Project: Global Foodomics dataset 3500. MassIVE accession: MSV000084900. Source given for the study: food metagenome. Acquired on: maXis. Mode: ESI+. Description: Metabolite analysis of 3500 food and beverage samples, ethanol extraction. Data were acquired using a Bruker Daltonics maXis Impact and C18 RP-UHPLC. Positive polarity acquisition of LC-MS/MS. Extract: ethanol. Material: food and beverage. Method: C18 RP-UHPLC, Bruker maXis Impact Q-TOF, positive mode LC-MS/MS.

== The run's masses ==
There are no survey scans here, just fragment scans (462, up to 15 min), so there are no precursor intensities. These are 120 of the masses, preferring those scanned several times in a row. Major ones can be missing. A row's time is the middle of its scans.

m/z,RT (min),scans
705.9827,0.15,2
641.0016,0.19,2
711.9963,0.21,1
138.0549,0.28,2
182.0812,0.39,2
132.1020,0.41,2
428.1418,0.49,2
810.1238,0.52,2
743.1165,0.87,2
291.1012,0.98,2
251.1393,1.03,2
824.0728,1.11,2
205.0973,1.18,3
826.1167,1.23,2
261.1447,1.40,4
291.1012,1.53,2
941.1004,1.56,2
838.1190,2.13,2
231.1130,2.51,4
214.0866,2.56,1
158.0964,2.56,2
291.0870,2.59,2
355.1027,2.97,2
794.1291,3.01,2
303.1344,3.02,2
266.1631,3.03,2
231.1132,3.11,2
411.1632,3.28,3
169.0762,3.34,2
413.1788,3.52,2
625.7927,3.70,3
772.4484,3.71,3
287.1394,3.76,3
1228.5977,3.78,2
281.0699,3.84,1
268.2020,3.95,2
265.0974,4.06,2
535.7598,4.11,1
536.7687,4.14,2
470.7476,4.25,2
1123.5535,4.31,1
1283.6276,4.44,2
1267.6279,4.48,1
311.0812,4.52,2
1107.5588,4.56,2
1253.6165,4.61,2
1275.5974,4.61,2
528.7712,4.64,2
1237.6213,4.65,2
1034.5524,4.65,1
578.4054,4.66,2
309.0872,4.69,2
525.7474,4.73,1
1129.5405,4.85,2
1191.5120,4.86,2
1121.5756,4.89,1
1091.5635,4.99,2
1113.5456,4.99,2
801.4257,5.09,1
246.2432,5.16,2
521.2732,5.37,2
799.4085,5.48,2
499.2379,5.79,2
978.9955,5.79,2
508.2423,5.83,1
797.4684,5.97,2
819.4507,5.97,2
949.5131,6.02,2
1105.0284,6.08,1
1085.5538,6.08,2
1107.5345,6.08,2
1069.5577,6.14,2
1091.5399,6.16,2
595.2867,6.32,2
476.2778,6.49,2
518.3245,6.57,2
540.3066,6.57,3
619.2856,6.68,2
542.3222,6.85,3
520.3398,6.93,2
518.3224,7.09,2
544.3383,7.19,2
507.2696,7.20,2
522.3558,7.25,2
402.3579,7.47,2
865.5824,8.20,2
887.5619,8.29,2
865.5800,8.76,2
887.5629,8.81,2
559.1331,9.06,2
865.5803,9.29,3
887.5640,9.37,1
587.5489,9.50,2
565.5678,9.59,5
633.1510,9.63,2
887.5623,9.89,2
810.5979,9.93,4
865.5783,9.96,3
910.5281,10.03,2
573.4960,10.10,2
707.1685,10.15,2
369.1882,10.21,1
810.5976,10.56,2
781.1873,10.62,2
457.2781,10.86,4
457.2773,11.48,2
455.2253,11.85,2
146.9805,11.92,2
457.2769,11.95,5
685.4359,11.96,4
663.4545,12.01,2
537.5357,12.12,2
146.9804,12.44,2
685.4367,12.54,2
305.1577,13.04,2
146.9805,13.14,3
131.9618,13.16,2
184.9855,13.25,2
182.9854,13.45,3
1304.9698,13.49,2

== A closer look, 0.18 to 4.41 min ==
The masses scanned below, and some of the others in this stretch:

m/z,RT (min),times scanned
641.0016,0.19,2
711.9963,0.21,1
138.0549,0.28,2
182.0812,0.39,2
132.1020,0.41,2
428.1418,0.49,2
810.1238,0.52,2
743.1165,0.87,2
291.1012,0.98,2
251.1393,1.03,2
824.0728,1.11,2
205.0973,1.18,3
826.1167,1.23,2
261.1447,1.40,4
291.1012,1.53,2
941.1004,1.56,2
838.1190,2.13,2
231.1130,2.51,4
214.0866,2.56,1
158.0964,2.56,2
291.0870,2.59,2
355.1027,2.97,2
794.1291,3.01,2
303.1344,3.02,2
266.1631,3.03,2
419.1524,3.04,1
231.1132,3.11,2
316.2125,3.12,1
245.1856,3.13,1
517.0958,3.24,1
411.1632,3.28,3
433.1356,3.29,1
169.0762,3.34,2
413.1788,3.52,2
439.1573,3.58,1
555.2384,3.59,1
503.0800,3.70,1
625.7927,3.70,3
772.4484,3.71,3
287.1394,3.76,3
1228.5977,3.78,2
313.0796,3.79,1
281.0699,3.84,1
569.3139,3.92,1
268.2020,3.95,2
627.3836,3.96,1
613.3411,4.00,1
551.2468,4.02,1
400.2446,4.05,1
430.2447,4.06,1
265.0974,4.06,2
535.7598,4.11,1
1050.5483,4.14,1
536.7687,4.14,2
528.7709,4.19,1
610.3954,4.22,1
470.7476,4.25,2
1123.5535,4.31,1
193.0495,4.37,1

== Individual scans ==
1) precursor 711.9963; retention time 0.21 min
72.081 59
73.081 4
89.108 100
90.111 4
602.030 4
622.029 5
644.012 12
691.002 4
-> Small ions: 89.108 C4H13N2+, 72.081 C4H10N+.

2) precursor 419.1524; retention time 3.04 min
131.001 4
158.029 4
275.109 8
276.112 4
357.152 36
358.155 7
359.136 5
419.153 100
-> Likely formula C16H28O11 ([M+Na]+, ion C16H28NaO11+). Confidence 0.92. Likely class: Fatty Acyls. A better scan would help confirm this.
Annotated peaks:
  m/z 419.153 precursor
  m/z 357.152 C15H26NaO8+ (loss of CH2O3)
Ranked candidates for C16H28O11 [M+Na]+:
  CCC(C)C(=O)OC1OC(COC2OCC(O)C(O)C2O)C(O)C(O)C1O: 0.13
  1-(3-Methylbutanoyl)-6-apiosylglucose, CC(C)CC(=O)OC1OC(COC2OCC(O)(CO)C2O)C(O)C(O)C1O: 0.05
  other: 0.82

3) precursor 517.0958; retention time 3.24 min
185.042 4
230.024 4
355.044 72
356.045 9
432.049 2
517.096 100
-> Likely Patulitrin, COc1c(OC2OC(CO)C(O)C(O)C2O)cc2oc(-c3ccc(O)c(O)c3)c(O)c(=O)c2c1O or a close isomer (C22H22O13, [M+Na]+). Confidence 0.74.
Annotated peaks:
  m/z 517.096 precursor
  m/z 355.044 C16H12NaO8+
  m/z 185.042 C6H10NaO5+

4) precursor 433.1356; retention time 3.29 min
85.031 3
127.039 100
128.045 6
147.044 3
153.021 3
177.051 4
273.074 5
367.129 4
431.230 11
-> Best ion formula, uncertain: C18H25O12+. Confidence 0.50.
Annotated peaks:
  m/z 127.039 C6H7O3+
Ranked candidates for C18H24O12 [M+H]+:
  Licoagroside B, Cc1occc(=O)c1OC1OC(COC(=O)CC(C)(O)CC(=O)O)C(O)C(O)C1O: 0.16
  other: 0.84

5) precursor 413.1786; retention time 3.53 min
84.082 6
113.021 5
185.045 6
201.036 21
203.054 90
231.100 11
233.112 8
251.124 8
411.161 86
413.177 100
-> Likely formula C18H30O9 ([M+Na]+, ion C18H30NaO9+).

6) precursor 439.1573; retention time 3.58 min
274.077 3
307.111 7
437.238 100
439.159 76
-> Best ion formula, uncertain: C19H28NaO10+. This ion alone may not settle the call. Some main peaks are unassigned, so the spectrum may be mixed.

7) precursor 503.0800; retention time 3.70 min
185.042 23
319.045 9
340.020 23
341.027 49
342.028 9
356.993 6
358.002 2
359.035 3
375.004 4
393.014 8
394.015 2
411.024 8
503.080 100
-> Likely Myricetin-3-O-galactoside, O=c1c(OC2OC(CO)C(O)C(O)C2O)c(-c2cc(O)c(O)c(O)c2)oc2cc(O)cc(O)c12 or a close isomer (C21H20O13, [M+Na]+). Confidence 0.75. Likely class: Flavonoids.
Annotated peaks:
  m/z 503.080 precursor
  m/z 341.027 C15H10NaO8+
  m/z 340.020 C15H9NaO8+•
  m/z 319.045 C15H11O8+
  m/z 185.042 C6H10NaO5+

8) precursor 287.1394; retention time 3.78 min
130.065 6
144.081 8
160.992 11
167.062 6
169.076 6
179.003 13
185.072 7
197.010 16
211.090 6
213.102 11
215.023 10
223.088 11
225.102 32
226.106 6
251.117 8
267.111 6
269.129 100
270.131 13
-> Mass differences fit H2O to 269.129. Tentative formulas, best first: C16H19N2O3+, score 0.91. If right, neutral C16H18N2O3, [M+H]+. Assuming C16H19N2O3+: assigned ions: 269.129 C16H17N2O2+, 225.102 C14H13N2O+, 213.102 C13H13N2O+, 185.072 C11H9N2O+, 169.076 C11H9N2+, 144.081 C10H10N+, 130.065 C9H8N+.

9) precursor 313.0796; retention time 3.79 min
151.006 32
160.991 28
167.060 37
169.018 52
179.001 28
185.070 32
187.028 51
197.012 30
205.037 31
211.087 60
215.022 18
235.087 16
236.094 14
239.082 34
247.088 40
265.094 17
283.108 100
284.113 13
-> Composition C14H14N2NaO5+; not identified further. This ion alone may not settle the call.

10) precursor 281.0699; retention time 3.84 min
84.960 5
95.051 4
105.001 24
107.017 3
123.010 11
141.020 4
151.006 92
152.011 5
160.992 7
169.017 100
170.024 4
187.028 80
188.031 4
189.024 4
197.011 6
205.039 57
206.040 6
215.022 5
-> Probably not a sample metabolite as such: calcium adduct ion, CaC12H17O5+. Confidence 0.72.

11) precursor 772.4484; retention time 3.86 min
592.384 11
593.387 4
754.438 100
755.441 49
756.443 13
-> Likely formula C39H65NO14 ([M+H]+, ion C39H66NO14+). Confidence 0.77.
Annotated peaks:
  m/z 754.438 C39H64NO13+ (loss of H2O)
  m/z 592.384 C33H54NO8+

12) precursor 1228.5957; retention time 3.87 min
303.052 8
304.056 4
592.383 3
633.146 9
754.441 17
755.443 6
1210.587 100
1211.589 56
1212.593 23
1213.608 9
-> Likely formula C56H93NO28 ([M+H]+, ion C56H94NO28+). Confidence 0.74. Likely class: Steroids and steroid derivatives.
Annotated peaks:
  m/z 1210.587 C56H92NO27+ (loss of H2O)

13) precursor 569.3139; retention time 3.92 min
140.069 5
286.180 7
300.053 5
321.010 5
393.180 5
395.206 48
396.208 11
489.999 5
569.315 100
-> Best ion formula, uncertain: C24H50NaO13+. This ion alone may not settle the call.

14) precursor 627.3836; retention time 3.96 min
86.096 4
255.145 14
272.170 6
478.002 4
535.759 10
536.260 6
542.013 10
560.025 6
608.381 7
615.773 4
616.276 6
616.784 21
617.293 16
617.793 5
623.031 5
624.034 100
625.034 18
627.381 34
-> Best ion formula, uncertain: C28H51N8O8+. A better scan would help confirm this. Some main peaks are unassigned, so the spectrum may be mixed.

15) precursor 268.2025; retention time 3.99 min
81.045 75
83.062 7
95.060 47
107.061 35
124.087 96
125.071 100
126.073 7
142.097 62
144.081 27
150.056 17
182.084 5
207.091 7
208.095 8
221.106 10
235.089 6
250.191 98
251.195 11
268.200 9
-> [M+H]+ of C14H25N3O2; best candidate, uncertain: CCCCCCCC(=O)NC(CO)Cc1cnc[nH]1. Confidence 0.62.
Annotated peaks:
  m/z 268.200 precursor
  m/z 250.191 C14H24N3O+ (loss of H2O)
  m/z 144.081 C10H10N+
  m/z 142.097 C6H12N3O+
  m/z 125.071 C6H9N2O+
  m/z 124.087 C6H10N3+
  m/z 95.060 C5H7N2+
  m/z 81.045 C4H5N2+
Ranked candidates for C14H25N3O2 [M+H]+:
  CCCCCCCC(=O)NC(CO)Cc1cnc[nH]1: 0.62
  other: 0.38

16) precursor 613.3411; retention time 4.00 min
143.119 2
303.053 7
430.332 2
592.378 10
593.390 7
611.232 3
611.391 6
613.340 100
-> Best ion formula, uncertain: C26H54NaO14+. This ion alone may not settle the call.

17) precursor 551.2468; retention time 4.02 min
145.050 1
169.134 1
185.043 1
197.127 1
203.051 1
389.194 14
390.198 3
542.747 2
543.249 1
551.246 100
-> Mass differences fit C6H10O5 to 389.194. Small ions: 145.050 C6H9O4+.

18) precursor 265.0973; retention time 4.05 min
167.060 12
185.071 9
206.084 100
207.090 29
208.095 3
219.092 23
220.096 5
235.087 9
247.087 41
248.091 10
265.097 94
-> Likely Perlolyrine, OCc1ccc(-c2nccc3c2[nH]c2ccccc23)o1 (C16H12N2O2, [M+H]+). Confidence 0.74.
Annotated peaks:
  m/z 265.097 precursor
  m/z 247.087 C16H11N2O+ (loss of H2O)
  m/z 235.087 C15H11N2O+ (loss of CH2O)
  m/z 219.092 C15H11N2+ (loss of CH2O2)
  m/z 206.084 C14H10N2+•
  m/z 185.071 C11H9N2O+ (loss of C5H4O)
  m/z 167.060 C11H7N2+ (piece *c1nccc2c1[nH]c1ccccc12)
Ranked candidates for C16H12N2O2 [M+H]+:
  Perlolyrine, OCc1ccc(-c2nccc3c2[nH]c2ccccc23)o1: 0.74
  other: 0.26

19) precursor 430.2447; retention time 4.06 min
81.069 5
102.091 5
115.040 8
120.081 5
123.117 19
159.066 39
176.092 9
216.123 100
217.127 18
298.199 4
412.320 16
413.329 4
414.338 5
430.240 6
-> Likely COC(=O)CCC(=O)OCCN1C(C)(C)CC(OC(=O)CCC(=O)OC)CC1(C)C (C21H35NO8, [M+H]+). Confidence 0.76. Likely class: Carboxylic acids and derivatives.
Annotated peaks:
  m/z 430.240 precursor
  m/z 216.123 C10H18NO4+
  m/z 176.092 C7H14NO4+
  m/z 159.066 C7H11O4+ (piece *CCOC(=O)CCC(=O)OC)
  m/z 123.117 C9H15+
  m/z 120.081 C8H10N+
  m/z 115.040 C5H7O3+ (piece *C(=O)CCC(=O)OC)
  m/z 102.091 C5H12NO+
  m/z 81.069 C6H9+
Ranked candidates for C21H35NO8 [M+H]+:
  COC(=O)CCC(=O)OCCN1C(C)(C)CC(OC(=O)CCC(=O)OC)CC1(C)C: 0.76
  other: 0.24

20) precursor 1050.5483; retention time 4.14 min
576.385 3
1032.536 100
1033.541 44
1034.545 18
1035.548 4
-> Likely formula C50H83NO22 ([M+H]+, ion C50H84NO22+). A better scan would help confirm this. Confidence 0.90.
Annotated peaks:
  m/z 1032.536 C50H82NO21+ (loss of H2O)
Ranked candidates for C50H83NO22 [M+H]+:
  Lycoperoside H, CC1CNC2C(C)C3C(CC4C5CCC6CC(OC7OC(CO)C(OC8OC(CO)C(O)C(OC9OCC(O)C(O)C9O)C8OC8OC(CO)C(O)C(O)C8O)C(O)C7O)CCC6(C)C5CCC43C)OC2(O)C1: 0.16
  CC1CNC2(OC3CC4C5CCC6CC(OC7OC(CO)C(OC8OC(CO)C(O)C(OC9OCC(O)C(O)C9O)C8OC8OC(CO)C(O)C(O)C8O)C(O)C7O)CCC6(C)C5CCC4(C)C3C2C)C(O)C1 (in silico): 0.13
  other: 0.71

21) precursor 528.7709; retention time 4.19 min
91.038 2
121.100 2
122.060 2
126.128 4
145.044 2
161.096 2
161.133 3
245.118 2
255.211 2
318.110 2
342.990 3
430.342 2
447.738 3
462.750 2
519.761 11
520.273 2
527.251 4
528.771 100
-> Small ions: 126.128 C8H16N+, 122.060 C7H8NO+.

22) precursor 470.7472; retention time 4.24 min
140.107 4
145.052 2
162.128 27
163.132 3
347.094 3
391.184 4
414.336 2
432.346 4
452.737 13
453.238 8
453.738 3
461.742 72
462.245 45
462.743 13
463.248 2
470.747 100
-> Mass differences fit H2O to 452.737. Small ions: 162.128 C11H16N+, 140.107 C8H14NO+.

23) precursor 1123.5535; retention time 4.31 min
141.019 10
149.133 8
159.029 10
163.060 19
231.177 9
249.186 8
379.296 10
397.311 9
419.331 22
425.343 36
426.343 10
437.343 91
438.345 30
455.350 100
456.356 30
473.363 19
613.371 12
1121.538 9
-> Likely formula C53H86O25 ([M+H]+, ion C53H87O25+). Confidence 0.98.
Annotated peaks:
  m/z 473.363 C30H49O4+
  m/z 437.343 C30H45O2+
  m/z 425.343 C29H45O2+
  m/z 419.331 C30H43O+
  m/z 397.311 C27H41O2+
  m/z 163.060 C6H11O5+
  m/z 159.029 C6H7O5+
  m/z 149.133 C11H17+
  m/z 141.019 C6H5O4+
Ranked candidates for C53H86O25 [M+H]+:
  CC1(C)CC(O)C2(CO)C(O)CC3(C)C(=CCC4C5(C)CCC(OC6OC(C(=O)O)C(O)C(OC7OCC(O)C(O)C7OC7OC(CO)C(O)C(O)C7O)C6OC6OC(CO)C(O)C(O)C6O)C(C)(CO)C5CCC43C)C2C1: 0.11
  other: 0.89

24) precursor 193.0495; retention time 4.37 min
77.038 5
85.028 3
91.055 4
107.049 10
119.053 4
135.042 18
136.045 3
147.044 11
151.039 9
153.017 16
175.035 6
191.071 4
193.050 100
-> Best ion formula, uncertain: C10H9O4+. The call may need more than this one scan.

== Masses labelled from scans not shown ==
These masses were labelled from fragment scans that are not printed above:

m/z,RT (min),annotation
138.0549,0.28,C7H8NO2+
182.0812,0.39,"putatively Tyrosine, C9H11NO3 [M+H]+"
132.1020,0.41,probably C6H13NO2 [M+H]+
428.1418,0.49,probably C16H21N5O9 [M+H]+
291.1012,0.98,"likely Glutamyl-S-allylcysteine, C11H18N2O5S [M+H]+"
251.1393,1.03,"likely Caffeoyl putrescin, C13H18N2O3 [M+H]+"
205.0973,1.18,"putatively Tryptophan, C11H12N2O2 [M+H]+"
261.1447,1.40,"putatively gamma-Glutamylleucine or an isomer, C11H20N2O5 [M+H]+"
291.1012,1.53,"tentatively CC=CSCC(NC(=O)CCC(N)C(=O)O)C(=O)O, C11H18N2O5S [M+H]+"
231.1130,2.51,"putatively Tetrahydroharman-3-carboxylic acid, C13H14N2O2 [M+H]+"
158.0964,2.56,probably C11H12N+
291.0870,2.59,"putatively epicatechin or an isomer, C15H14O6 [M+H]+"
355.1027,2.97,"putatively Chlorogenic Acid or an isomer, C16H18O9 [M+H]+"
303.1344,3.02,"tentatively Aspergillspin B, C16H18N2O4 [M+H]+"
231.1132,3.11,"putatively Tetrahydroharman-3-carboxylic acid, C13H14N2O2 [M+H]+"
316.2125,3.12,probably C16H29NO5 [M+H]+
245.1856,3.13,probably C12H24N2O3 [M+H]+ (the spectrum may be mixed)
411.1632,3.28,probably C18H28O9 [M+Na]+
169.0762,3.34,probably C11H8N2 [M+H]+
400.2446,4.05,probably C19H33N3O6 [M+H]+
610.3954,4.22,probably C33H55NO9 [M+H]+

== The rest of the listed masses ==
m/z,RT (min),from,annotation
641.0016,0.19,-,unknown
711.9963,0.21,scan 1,unknown
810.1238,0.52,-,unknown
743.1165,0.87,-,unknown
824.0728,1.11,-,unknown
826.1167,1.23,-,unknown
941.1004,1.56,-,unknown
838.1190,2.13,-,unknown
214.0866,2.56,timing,probably [M+H-NH3]+ of the molecule that gives 231.1130 (putatively Tetrahydroharman-3-carboxylic acid)
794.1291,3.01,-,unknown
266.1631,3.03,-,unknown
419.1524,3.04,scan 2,probably C16H28O11 [M+Na]+
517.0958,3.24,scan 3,"likely Patulitrin or an isomer, C22H22O13 [M+Na]+"
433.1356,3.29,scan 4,tentatively C18H25O12+
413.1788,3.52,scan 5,probably C18H30O9 [M+Na]+
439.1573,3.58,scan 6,tentatively C19H28NaO10+ (the spectrum may be mixed)
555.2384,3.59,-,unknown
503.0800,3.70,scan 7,"likely Myricetin-3-O-galactoside or an isomer, C21H20O13 [M+Na]+"
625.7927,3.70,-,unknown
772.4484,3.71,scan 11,probably C39H65NO14 [M+H]+
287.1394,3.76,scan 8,unknown
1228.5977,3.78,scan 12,probably C56H93NO28 [M+H]+
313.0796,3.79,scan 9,probably C14H14N2NaO5+
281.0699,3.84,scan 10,probably a calcium adduct ion
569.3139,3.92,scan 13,tentatively C24H50NaO13+
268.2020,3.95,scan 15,"tentatively CCCCCCCC(=O)NC(CO)Cc1cnc[nH]1, C14H25N3O2 [M+H]+"
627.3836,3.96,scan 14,tentatively C28H51N8O8+ (the spectrum may be mixed)
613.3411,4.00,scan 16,tentatively C26H54NaO14+
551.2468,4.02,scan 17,unknown
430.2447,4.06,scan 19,"likely COC(=O)CCC(=O)OCCN1C(C)(C)CC(OC(=O)CCC(=O)OC)CC1(C)C, C21H35NO8 [M+H]+, usually a lab contaminant"
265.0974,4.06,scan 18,"likely Perlolyrine, C16H12N2O2 [M+H]+"
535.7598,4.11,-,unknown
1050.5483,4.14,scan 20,probably C50H83NO22 [M+H]+
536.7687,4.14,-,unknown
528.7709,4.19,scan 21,unknown
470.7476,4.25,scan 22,unknown
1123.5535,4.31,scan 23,probably C53H86O25 [M+H]+
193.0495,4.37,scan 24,tentatively C10H9O4+

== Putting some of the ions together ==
- At 2.51 min, 2 masses probably come from one molecule, putatively Tetrahydroharman-3-carboxylic acid (C13H14N2O2): 231.1130 [M+H]+ and 214.0866 [M+H-NH3]+.